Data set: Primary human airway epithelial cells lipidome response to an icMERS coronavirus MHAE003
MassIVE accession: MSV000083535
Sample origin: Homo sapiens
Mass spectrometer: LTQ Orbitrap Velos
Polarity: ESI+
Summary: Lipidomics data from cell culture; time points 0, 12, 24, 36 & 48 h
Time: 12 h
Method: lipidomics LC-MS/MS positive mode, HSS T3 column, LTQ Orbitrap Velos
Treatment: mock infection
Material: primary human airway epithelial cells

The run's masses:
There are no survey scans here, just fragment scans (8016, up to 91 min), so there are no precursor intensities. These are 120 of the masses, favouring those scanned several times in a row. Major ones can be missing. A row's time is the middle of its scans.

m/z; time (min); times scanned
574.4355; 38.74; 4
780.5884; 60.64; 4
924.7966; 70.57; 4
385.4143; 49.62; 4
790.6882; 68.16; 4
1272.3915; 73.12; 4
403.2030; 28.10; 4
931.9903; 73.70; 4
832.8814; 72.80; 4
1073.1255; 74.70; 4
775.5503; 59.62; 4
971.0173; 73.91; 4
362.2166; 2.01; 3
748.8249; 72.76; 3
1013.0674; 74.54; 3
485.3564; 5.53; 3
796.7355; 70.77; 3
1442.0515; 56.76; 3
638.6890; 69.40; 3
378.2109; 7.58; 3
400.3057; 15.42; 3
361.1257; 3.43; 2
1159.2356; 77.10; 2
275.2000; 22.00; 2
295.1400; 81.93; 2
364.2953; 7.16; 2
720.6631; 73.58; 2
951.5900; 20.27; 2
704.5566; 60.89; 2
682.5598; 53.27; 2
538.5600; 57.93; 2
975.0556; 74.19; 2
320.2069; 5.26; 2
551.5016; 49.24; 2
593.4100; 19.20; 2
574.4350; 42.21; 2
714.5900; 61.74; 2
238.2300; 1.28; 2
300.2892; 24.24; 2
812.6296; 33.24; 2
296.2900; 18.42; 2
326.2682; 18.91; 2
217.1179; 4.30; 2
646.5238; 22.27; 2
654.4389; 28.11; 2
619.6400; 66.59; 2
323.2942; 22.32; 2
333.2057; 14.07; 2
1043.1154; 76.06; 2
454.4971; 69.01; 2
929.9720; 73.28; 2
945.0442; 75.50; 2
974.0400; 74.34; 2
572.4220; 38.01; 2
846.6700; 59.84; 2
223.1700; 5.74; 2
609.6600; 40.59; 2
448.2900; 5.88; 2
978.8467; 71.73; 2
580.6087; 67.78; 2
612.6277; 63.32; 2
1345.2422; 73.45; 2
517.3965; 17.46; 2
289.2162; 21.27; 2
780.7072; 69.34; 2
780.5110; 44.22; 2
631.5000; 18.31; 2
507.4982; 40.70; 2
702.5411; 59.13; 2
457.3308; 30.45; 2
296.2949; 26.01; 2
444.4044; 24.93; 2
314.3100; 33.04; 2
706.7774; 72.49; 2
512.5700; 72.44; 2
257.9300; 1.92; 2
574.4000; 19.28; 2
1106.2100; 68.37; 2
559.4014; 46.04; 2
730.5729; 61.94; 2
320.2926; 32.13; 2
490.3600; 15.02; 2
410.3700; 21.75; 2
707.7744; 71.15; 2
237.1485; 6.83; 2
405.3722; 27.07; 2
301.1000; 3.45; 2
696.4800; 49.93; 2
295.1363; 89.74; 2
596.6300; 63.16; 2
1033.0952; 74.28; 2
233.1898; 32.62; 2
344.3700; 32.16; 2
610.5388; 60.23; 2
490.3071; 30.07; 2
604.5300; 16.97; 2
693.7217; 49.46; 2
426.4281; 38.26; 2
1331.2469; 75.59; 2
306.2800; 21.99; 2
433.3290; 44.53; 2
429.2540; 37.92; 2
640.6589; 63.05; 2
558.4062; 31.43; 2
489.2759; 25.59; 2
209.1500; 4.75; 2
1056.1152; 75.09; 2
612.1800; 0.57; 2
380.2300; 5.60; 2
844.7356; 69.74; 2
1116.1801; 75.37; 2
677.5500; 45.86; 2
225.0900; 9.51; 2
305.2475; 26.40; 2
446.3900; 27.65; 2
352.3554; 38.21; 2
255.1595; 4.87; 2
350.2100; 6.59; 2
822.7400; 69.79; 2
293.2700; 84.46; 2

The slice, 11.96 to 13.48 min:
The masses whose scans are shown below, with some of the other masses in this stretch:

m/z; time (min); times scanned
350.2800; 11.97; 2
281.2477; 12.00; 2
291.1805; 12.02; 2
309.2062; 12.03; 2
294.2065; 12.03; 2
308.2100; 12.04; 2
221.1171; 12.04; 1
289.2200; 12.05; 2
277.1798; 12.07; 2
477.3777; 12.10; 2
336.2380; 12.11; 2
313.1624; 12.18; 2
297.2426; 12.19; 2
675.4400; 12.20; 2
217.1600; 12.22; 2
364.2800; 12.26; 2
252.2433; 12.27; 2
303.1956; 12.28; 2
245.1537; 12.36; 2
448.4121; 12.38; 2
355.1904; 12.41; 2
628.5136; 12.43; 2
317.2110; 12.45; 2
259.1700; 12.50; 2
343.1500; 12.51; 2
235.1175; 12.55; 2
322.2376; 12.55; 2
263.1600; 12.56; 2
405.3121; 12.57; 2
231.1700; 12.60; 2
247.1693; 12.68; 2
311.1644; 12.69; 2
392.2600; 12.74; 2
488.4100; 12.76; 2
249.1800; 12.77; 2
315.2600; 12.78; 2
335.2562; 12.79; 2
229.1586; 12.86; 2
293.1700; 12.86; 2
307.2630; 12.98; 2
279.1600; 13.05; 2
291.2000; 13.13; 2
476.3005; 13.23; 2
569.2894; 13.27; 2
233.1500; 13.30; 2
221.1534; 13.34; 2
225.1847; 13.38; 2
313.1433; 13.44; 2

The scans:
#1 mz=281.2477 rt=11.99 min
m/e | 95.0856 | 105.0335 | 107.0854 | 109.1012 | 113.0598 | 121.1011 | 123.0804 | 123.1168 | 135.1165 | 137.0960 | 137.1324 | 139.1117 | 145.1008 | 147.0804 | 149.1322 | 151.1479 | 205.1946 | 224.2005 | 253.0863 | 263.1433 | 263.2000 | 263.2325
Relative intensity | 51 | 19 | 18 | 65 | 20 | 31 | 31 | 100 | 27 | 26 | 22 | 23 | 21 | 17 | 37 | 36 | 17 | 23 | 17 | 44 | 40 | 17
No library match. Formula: undetermined. Fragments with one fitting formula: 151.1479 C11H19+, 149.1322 C11H17+, 137.1324 C10H17+, 135.1165 C10H15+, 123.1168 C9H15+, 121.1011 C9H13+, 109.1012 C8H13+, 107.0854 C8H11+, 95.0856 C7H11+.

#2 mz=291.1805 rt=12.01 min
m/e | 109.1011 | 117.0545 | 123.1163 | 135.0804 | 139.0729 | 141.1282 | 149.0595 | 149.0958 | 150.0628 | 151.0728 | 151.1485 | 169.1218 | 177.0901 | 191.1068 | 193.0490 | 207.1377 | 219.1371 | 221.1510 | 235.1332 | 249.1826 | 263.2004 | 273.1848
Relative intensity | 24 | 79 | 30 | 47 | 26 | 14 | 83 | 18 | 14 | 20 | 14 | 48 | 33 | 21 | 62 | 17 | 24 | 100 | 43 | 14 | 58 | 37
Tentative composition C15H23N4O2+. This spectrum alone may not be enough to confirm it.
Peaks: 109.1011 C8H13+ (loss of C7H10N4O2); 123.1163 C9H15+ (loss of C6H8N4O2); 135.0804 C9H11O+ (loss of C6H12N4O); 139.0729 C6H9N3O+•; 141.1282 C9H17O+ (loss of C6H6N4O); 149.0595 C9H9O2+ (loss of C6H14N4); 149.0958 C10H13O+ (loss of C5H10N4O); 151.0728 C7H9N3O+•; 151.1485 C11H19+ (loss of C4H4N4O2); 169.1218 C10H17O2+ (loss of C5H6N4); 177.0901 C11H13O2+ (loss of C4H10N4); 191.1068 C12H15O2+ (loss of C3H8N4); 207.1377 C13H19O2+ (loss of C2H4N4); 221.1510 C12H19N3O+•; 249.1826 C14H23N3O+•

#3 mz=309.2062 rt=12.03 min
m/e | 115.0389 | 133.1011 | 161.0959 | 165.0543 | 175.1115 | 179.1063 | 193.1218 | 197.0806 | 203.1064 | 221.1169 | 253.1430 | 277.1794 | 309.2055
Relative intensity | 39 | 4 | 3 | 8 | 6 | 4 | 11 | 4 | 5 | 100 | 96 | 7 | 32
Composition C18H29O4+; not identified further.
Peaks: 115.0389 C5H7O3+ (loss of C13H22O); 133.1011 C10H13+ (loss of C8H16O4); 165.0543 C9H9O3+ (loss of C9H20O); 175.1115 C12H15O+ (loss of C6H14O3); 193.1218 C12H17O2+ (loss of C6H12O2); 197.0806 C10H13O4+ (loss of C8H16); 221.1169 C13H17O3+ (loss of C5H12O); 253.1430 C14H21O4+ (loss of C4H8); 277.1794 C17H25O3+ (loss of CH4O); 309.2055 precursor

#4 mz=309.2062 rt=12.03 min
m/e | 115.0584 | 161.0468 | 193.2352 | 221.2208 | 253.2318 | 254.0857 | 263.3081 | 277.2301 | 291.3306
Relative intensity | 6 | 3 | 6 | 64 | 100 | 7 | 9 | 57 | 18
Composition C18H29O4+; not identified further. A better scan would help confirm this. Some main peaks are unassigned, so the spectrum may be mixed.

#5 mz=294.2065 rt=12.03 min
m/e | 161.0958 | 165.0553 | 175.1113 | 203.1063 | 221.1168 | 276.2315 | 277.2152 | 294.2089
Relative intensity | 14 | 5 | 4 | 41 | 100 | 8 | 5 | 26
C17H28NO3+; most likely C17H24O3 as [M+NH4]+. No structure assigned. Class: Benzene and substituted derivatives.
Peaks: 161.0958 C11H13O+ (loss of C6H15NO2); 165.0553 C9H9O3+ (loss of C8H19N); 221.1168 C13H17O3+ (loss of C4H11N); 294.2089 precursor

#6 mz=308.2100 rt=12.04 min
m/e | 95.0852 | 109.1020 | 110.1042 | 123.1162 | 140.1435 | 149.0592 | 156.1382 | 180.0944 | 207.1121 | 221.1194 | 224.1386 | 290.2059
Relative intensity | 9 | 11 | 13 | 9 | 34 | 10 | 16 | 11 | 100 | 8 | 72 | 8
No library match. Formula: undetermined. Fragments with one fitting formula: 140.1435 C9H18N+, 123.1162 C9H15+, 109.1020 C8H13+, 95.0852 C7H11+.

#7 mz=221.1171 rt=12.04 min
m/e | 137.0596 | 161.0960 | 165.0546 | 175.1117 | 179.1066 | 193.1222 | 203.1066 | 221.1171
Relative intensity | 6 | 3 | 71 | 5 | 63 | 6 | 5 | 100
Composition C13H17O3+; not identified further.
Peaks: 137.0596 C8H9O2+ (loss of C5H8O); 161.0960 C11H13O+ (loss of C2H4O2); 165.0546 C9H9O3+ (loss of C4H8); 175.1117 C12H15O+ (loss of CH2O2); 179.1066 C11H15O2+ (loss of C2H2O); 193.1222 C12H17O2+ (loss of CO); 203.1066 C13H15O2+ (loss of H2O); 221.1171 precursor

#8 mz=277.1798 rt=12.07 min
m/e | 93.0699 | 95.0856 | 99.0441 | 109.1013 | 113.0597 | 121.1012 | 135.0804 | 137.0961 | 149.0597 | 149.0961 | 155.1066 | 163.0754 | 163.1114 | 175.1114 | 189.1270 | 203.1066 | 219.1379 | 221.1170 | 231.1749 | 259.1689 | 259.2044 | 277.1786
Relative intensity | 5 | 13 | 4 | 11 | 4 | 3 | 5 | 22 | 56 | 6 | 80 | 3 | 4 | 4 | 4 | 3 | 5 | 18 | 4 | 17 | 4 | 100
Composition C17H25O3+; not identified further.
Peaks: 93.0699 C7H9+ (loss of C10H16O3); 95.0856 C7H11+ (loss of C10H14O3); 99.0441 C5H7O2+ (loss of C12H18O); 109.1013 C8H13+ (loss of C9H12O3); 113.0597 C6H9O2+ (loss of C11H16O); 135.0804 C9H11O+ (loss of C8H14O2); 137.0961 C9H13O+ (loss of C8H12O2); 149.0597 C9H9O2+ (loss of C8H16O); 149.0961 C10H13O+ (loss of C7H12O2); 155.1066 C9H15O2+ (loss of C8H10O); 163.1114 C11H15O+ (loss of C6H10O2); 175.1114 C12H15O+ (loss of C5H10O2); 189.1270 C13H17O+ (loss of C4H8O2); 203.1066 C13H15O2+ (loss of C4H10O); 219.1379 C14H19O2+ (loss of C3H6O); 221.1170 C13H17O3+ (loss of C4H8); 231.1749 C16H23O+ (loss of CH2O2); 259.1689 C17H23O2+ (loss of H2O); 277.1786 precursor

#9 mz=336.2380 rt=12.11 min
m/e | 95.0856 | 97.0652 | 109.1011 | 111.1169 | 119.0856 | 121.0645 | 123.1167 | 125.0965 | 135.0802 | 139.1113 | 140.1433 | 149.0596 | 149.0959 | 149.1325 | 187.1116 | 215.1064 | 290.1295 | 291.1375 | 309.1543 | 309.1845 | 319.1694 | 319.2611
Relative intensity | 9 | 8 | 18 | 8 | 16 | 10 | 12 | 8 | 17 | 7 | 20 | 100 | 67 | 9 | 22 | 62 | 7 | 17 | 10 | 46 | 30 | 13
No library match. Formula: undetermined. Fragments with one fitting formula: 149.1325 C11H17+, 140.1433 C9H18N+, 125.0965 C8H13O+, 123.1167 C9H15+, 119.0856 C9H11+, 111.1169 C8H15+, 109.1011 C8H13+, 97.0652 C6H9O+, 95.0856 C7H11+.

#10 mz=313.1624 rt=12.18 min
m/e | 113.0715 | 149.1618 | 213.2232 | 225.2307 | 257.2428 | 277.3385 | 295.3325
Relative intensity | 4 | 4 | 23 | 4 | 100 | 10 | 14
Tentative composition C14H26NaO6+. A better scan would help confirm this. Some main peaks are unassigned, so the spectrum may be mixed.

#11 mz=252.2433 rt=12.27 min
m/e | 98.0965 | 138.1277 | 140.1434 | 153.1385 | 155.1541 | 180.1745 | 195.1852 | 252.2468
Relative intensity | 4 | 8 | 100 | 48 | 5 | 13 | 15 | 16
C15H30N3+; most likely C15H29N3 as [M+H]+. No structure assigned.
Peaks: 138.1277 C9H16N+ (loss of C6H14N2); 140.1434 C9H18N+ (loss of C6H12N2); 153.1385 C9H17N2+ (loss of C6H13N); 155.1541 C9H19N2+ (loss of C6H11N); 180.1745 C12H22N+ (loss of C3H8N2); 195.1852 C12H23N2+ (loss of C3H7N)

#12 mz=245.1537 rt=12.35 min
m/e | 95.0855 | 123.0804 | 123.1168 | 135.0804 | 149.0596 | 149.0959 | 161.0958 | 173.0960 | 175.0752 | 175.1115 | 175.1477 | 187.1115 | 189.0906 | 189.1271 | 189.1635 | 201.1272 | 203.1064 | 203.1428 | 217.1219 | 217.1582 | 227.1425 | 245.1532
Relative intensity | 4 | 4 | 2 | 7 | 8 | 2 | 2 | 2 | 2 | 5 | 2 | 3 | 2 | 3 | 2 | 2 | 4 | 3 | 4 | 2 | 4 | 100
Composition C16H21O2+; not identified further.
Peaks: 95.0855 C7H11+ (loss of C9H10O2); 123.0804 C8H11O+ (loss of C8H10O); 123.1168 C9H15+ (loss of C7H6O2); 135.0804 C9H11O+ (loss of C7H10O); 149.0596 C9H9O2+ (loss of C7H12); 149.0959 C10H13O+ (loss of C6H8O); 161.0958 C11H13O+ (loss of C5H8O); 173.0960 C12H13O+ (loss of C4H8O); 175.0752 C11H11O2+ (loss of C5H10); 175.1115 C12H15O+ (loss of C4H6O); 175.1477 C13H19+ (loss of C3H2O2); 187.1115 C13H15O+ (loss of C3H6O); 189.0906 C12H13O2+ (loss of C4H8); 189.1271 C13H17O+ (loss of C3H4O); 189.1635 C14H21+ (loss of C2O2); 201.1272 C14H17O+ (loss of C2H4O); 203.1064 C13H15O2+ (loss of C3H6); 203.1428 C14H19O+ (loss of C2H2O); 217.1219 C14H17O2+ (loss of C2H4); 217.1582 C15H21O+ (loss of CO); 227.1425 C16H19O+ (loss of H2O); 245.1532 precursor

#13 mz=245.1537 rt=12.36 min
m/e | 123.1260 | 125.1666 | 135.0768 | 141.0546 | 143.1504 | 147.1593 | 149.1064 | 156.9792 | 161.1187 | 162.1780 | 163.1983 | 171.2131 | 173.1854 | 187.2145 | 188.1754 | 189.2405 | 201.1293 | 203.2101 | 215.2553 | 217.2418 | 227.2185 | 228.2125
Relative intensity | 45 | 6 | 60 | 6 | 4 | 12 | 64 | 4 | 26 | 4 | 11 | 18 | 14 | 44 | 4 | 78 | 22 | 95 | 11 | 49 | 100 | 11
Composition C16H21O2+; not identified further. A better scan would help confirm this. Some main peaks are unassigned, so the spectrum may be mixed.

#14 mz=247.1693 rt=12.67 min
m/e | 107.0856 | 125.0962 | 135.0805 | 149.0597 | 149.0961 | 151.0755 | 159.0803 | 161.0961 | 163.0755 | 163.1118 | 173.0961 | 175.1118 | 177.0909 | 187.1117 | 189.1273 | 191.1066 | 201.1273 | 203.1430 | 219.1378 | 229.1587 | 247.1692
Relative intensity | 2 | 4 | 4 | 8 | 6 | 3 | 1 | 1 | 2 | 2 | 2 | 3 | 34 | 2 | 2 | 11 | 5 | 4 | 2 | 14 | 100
Composition C16H23O2+; not identified further.
Peaks: 107.0856 C8H11+ (loss of C8H12O2); 125.0962 C8H13O+ (loss of C8H10O); 135.0805 C9H11O+ (loss of C7H12O); 149.0597 C9H9O2+ (loss of C7H14); 149.0961 C10H13O+ (loss of C6H10O); 151.0755 C9H11O2+ (loss of C7H12); 163.0755 C10H11O2+ (loss of C6H12); 163.1118 C11H15O+ (loss of C5H8O); 173.0961 C12H13O+ (loss of C4H10O); 175.1118 C12H15O+ (loss of C4H8O); 177.0909 C11H13O2+ (loss of C5H10); 187.1117 C13H15O+ (loss of C3H8O); 189.1273 C13H17O+ (loss of C3H6O); 191.1066 C12H15O2+ (loss of C4H8); 201.1273 C14H17O+ (loss of C2H6O); 203.1430 C14H19O+ (loss of C2H4O); 219.1378 C14H19O2+ (loss of C2H4); 229.1587 C16H21O+ (loss of H2O); 247.1692 precursor

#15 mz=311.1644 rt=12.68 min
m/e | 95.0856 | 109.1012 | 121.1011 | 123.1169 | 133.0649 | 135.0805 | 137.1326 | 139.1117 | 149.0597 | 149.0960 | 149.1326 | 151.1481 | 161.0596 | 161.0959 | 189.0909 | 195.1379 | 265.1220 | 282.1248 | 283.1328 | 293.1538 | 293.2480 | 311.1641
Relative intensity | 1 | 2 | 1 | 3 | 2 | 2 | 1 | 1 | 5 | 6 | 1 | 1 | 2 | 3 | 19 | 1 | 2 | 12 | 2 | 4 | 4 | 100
C20H23O3+; most likely C20H22O3 as [M+H]+. No structure assigned.
Peaks: 95.0856 C7H11+; 109.1012 C8H13+; 121.1011 C9H13+ (loss of C11H10O3); 123.1169 C9H15+ (loss of C11H8O3); 133.0649 C9H9O+ (loss of C11H14O2); 135.0805 C9H11O+ (loss of C11H12O2); 137.1326 C10H17+ (loss of C10H6O3); 139.1117 C9H15O+ (loss of C11H8O2); 149.0597 C9H9O2+ (loss of C11H14O); 149.0960 C10H13O+ (loss of C10H10O2); 149.1326 C11H17+ (loss of C9H6O3); 161.0596 C10H9O2+ (loss of C10H14O); 161.0959 C11H13O+ (loss of C9H10O2); 189.0909 C12H13O2+ (loss of C8H10O); 195.1379 C12H19O2+ (loss of C8H4O); 265.1220 C18H17O2+ (loss of C2H6O); 282.1248 C18H18O3+•; 283.1328 C18H19O3+ (loss of C2H4); 293.1538 C20H21O2+ (loss of H2O); 311.1641 precursor

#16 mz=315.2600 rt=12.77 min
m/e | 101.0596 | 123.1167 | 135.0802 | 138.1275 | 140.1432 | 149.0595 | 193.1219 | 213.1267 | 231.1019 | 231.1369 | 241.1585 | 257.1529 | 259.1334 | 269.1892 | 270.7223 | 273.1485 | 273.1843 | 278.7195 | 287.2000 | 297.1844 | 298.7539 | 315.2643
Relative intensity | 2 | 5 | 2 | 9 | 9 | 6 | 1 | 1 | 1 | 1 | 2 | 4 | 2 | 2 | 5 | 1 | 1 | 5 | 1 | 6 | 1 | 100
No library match. Formula: undetermined.

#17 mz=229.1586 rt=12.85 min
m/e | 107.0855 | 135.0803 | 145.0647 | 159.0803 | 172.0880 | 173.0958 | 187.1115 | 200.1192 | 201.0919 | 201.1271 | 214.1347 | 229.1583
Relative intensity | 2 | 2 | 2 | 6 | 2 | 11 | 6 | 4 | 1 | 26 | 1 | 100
Composition C16H21O+; not identified further.
Peaks: 107.0855 C8H11+ (loss of C8H10O); 135.0803 C9H11O+ (loss of C7H10); 145.0647 C10H9O+ (loss of C6H12); 159.0803 C11H11O+ (loss of C5H10); 173.0958 C12H13O+ (loss of C4H8); 187.1115 C13H15O+ (loss of C3H6); 200.1192 C14H16O+•; 201.1271 C14H17O+ (loss of C2H4); 229.1583 precursor

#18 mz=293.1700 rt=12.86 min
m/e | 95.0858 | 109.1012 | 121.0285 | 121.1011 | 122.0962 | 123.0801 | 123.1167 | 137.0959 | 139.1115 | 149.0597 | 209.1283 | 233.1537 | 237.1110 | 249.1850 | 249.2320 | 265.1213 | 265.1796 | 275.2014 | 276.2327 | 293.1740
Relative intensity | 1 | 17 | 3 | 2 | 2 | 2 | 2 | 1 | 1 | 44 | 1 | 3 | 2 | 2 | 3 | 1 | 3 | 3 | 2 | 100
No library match. Candidate ion formulas, none certain: C12H25N2O6+, score 0.46. Fragments with one fitting formula: 123.1167 C9H15+, 109.1012 C8H13+.

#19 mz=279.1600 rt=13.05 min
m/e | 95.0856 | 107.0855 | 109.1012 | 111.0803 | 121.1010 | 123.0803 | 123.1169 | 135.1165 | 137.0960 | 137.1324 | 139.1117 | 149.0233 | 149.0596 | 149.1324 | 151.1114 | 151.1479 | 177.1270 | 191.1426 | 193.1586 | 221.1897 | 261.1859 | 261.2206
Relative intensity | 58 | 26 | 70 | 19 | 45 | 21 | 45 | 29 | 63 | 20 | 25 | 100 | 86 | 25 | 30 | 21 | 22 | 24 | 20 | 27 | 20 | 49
C16H23O4+; most likely C16H22O4 as [M+H]+. No structure assigned.
Candidates for C16H22O4 [M+H]+, with the chance of each: Dibutyl phthalate, CCCCOC(=O)c1ccccc1C(=O)OCCCC: 19%; Diisobutyl phthalate, CC(C)COC(=O)c1ccccc1C(=O)OCC(C)C: 12%; none of these: 69%
Peaks: 95.0856 C7H11+ (loss of C9H12O4); 107.0855 C8H11+ (loss of C8H12O4); 109.1012 C8H13+ (loss of C8H10O4); 111.0803 C7H11O+ (loss of C9H12O3); 121.1010 C9H13+ (loss of C7H10O4); 123.0803 C8H11O+ (loss of C8H12O3); 123.1169 C9H15+ (loss of C7H8O4); 135.1165 C10H15+ (loss of C6H8O4); 137.0960 C9H13O+ (loss of C7H10O3); 137.1324 C10H17+ (loss of C6H6O4); 139.1117 C9H15O+ (loss of C7H8O3); 149.0233 C8H5O3+ (loss of C8H18O); 149.0596 C9H9O2+ (loss of C7H14O2); 149.1324 C11H17+ (loss of C5H6O4); 151.1114 C10H15O+ (loss of C6H8O3); 151.1479 C11H19+ (loss of C5H4O4); 177.1270 C12H17O+ (loss of C4H6O3); 191.1426 C13H19O+ (loss of C3H4O3); 193.1586 C13H21O+ (loss of C3H2O3)

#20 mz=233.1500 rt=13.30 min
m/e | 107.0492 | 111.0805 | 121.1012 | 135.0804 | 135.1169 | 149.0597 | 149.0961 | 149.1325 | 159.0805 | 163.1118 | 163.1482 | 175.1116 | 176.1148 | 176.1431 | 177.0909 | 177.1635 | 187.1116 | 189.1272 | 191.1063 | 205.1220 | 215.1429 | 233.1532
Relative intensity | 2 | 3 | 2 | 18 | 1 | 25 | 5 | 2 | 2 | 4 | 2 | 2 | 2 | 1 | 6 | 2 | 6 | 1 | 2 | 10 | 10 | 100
C15H21O2+; most likely C15H20O2 as [M+H]+. No structure assigned.
Peaks: 107.0492 C7H7O+ (loss of C8H14O); 111.0805 C7H11O+ (loss of C8H10O); 121.1012 C9H13+ (loss of C6H8O2); 135.0804 C9H11O+ (loss of C6H10O); 135.1169 C10H15+ (loss of C5H6O2); 149.0597 C9H9O2+ (loss of C6H12); 149.0961 C10H13O+ (loss of C5H8O); 149.1325 C11H17+ (loss of C4H4O2); 159.0805 C11H11O+ (loss of C4H10O); 163.1118 C11H15O+ (loss of C4H6O); 163.1482 C12H19+ (loss of C3H2O2); 175.1116 C12H15O+ (loss of C3H6O); 177.0909 C11H13O2+ (loss of C4H8); 177.1635 C13H21+ (loss of C2O2); 187.1116 C13H15O+ (loss of C2H6O); 189.1272 C13H17O+ (loss of C2H4O); 191.1063 C12H15O2+ (loss of C3H6); 205.1220 C13H17O2+ (loss of C2H4); 215.1429 C15H19O+ (loss of H2O); 233.1532 precursor

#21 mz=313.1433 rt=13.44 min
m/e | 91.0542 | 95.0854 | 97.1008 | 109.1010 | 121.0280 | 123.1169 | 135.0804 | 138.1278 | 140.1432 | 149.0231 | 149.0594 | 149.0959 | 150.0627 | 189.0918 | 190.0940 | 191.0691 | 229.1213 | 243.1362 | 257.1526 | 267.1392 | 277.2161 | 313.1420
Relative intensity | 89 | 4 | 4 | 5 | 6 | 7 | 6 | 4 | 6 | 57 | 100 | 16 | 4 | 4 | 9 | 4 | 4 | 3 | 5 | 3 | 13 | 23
Composition C19H21O4+; not identified further. Class: Benzene and substituted derivatives.
Peaks: 91.0542 C7H7+; 95.0854 C7H11+; 109.1010 C8H13+; 121.0280 C7H5O2+ (loss of C12H16O2); 123.1169 C9H15+ (loss of C10H6O4); 135.0804 C9H11O+ (loss of C10H10O3); 149.0231 C8H5O3+ (loss of C11H16O); 149.0594 C9H9O2+ (loss of C10H12O2); 149.0959 C10H13O+ (loss of C9H8O3); 189.0918 C12H13O2+ (loss of C7H8O2); 191.0691 C11H11O3+ (loss of C8H10O); 229.1213 C15H17O2+ (loss of C4H4O2); 257.1526 C17H21O2+ (loss of C2O2); 313.1420 precursor

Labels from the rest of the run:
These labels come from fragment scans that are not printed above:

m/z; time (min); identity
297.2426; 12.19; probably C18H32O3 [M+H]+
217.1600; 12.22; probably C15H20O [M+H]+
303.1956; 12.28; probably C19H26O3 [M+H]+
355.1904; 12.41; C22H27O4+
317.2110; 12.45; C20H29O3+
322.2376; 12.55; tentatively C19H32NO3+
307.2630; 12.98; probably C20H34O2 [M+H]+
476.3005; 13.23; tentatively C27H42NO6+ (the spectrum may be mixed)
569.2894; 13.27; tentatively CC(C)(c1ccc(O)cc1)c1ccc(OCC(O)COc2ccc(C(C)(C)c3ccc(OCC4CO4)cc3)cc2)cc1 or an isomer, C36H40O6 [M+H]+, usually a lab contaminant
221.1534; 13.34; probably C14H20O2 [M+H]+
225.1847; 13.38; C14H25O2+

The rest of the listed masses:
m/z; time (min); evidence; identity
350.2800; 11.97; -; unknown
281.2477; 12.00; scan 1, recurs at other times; unknown (perhaps background, or a peak's tail)
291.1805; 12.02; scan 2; tentatively C15H23N4O2+
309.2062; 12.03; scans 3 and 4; C18H29O4+
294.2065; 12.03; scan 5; probably C17H24O3 [M+NH4]+
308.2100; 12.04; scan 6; unknown
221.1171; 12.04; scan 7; C13H17O3+
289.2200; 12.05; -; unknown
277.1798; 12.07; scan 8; C17H25O3+
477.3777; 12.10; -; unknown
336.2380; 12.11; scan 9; unknown
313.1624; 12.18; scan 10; tentatively C14H26NaO6+ (the spectrum may be mixed)
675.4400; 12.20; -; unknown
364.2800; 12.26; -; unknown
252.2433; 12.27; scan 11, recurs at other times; probably C15H29N3 [M+H]+ (perhaps background, or a peak's tail)
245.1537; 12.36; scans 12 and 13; C16H21O2+
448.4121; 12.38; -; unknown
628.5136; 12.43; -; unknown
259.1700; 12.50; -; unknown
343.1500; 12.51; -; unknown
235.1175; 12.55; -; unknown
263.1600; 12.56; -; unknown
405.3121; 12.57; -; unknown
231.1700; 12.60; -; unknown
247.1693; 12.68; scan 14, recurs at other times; C16H23O2+ (perhaps background, or a peak's tail)
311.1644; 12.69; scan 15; probably C20H22O3 [M+H]+
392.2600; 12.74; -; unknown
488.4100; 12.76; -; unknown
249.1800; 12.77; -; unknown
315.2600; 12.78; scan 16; unknown
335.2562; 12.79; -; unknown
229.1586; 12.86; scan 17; C16H21O+
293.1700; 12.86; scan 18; unknown
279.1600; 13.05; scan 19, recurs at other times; probably C16H22O4 [M+H]+ (perhaps background, or a peak's tail)
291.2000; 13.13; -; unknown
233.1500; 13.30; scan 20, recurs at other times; probably C15H20O2 [M+H]+ (perhaps background, or a peak's tail)
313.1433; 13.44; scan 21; C19H21O4+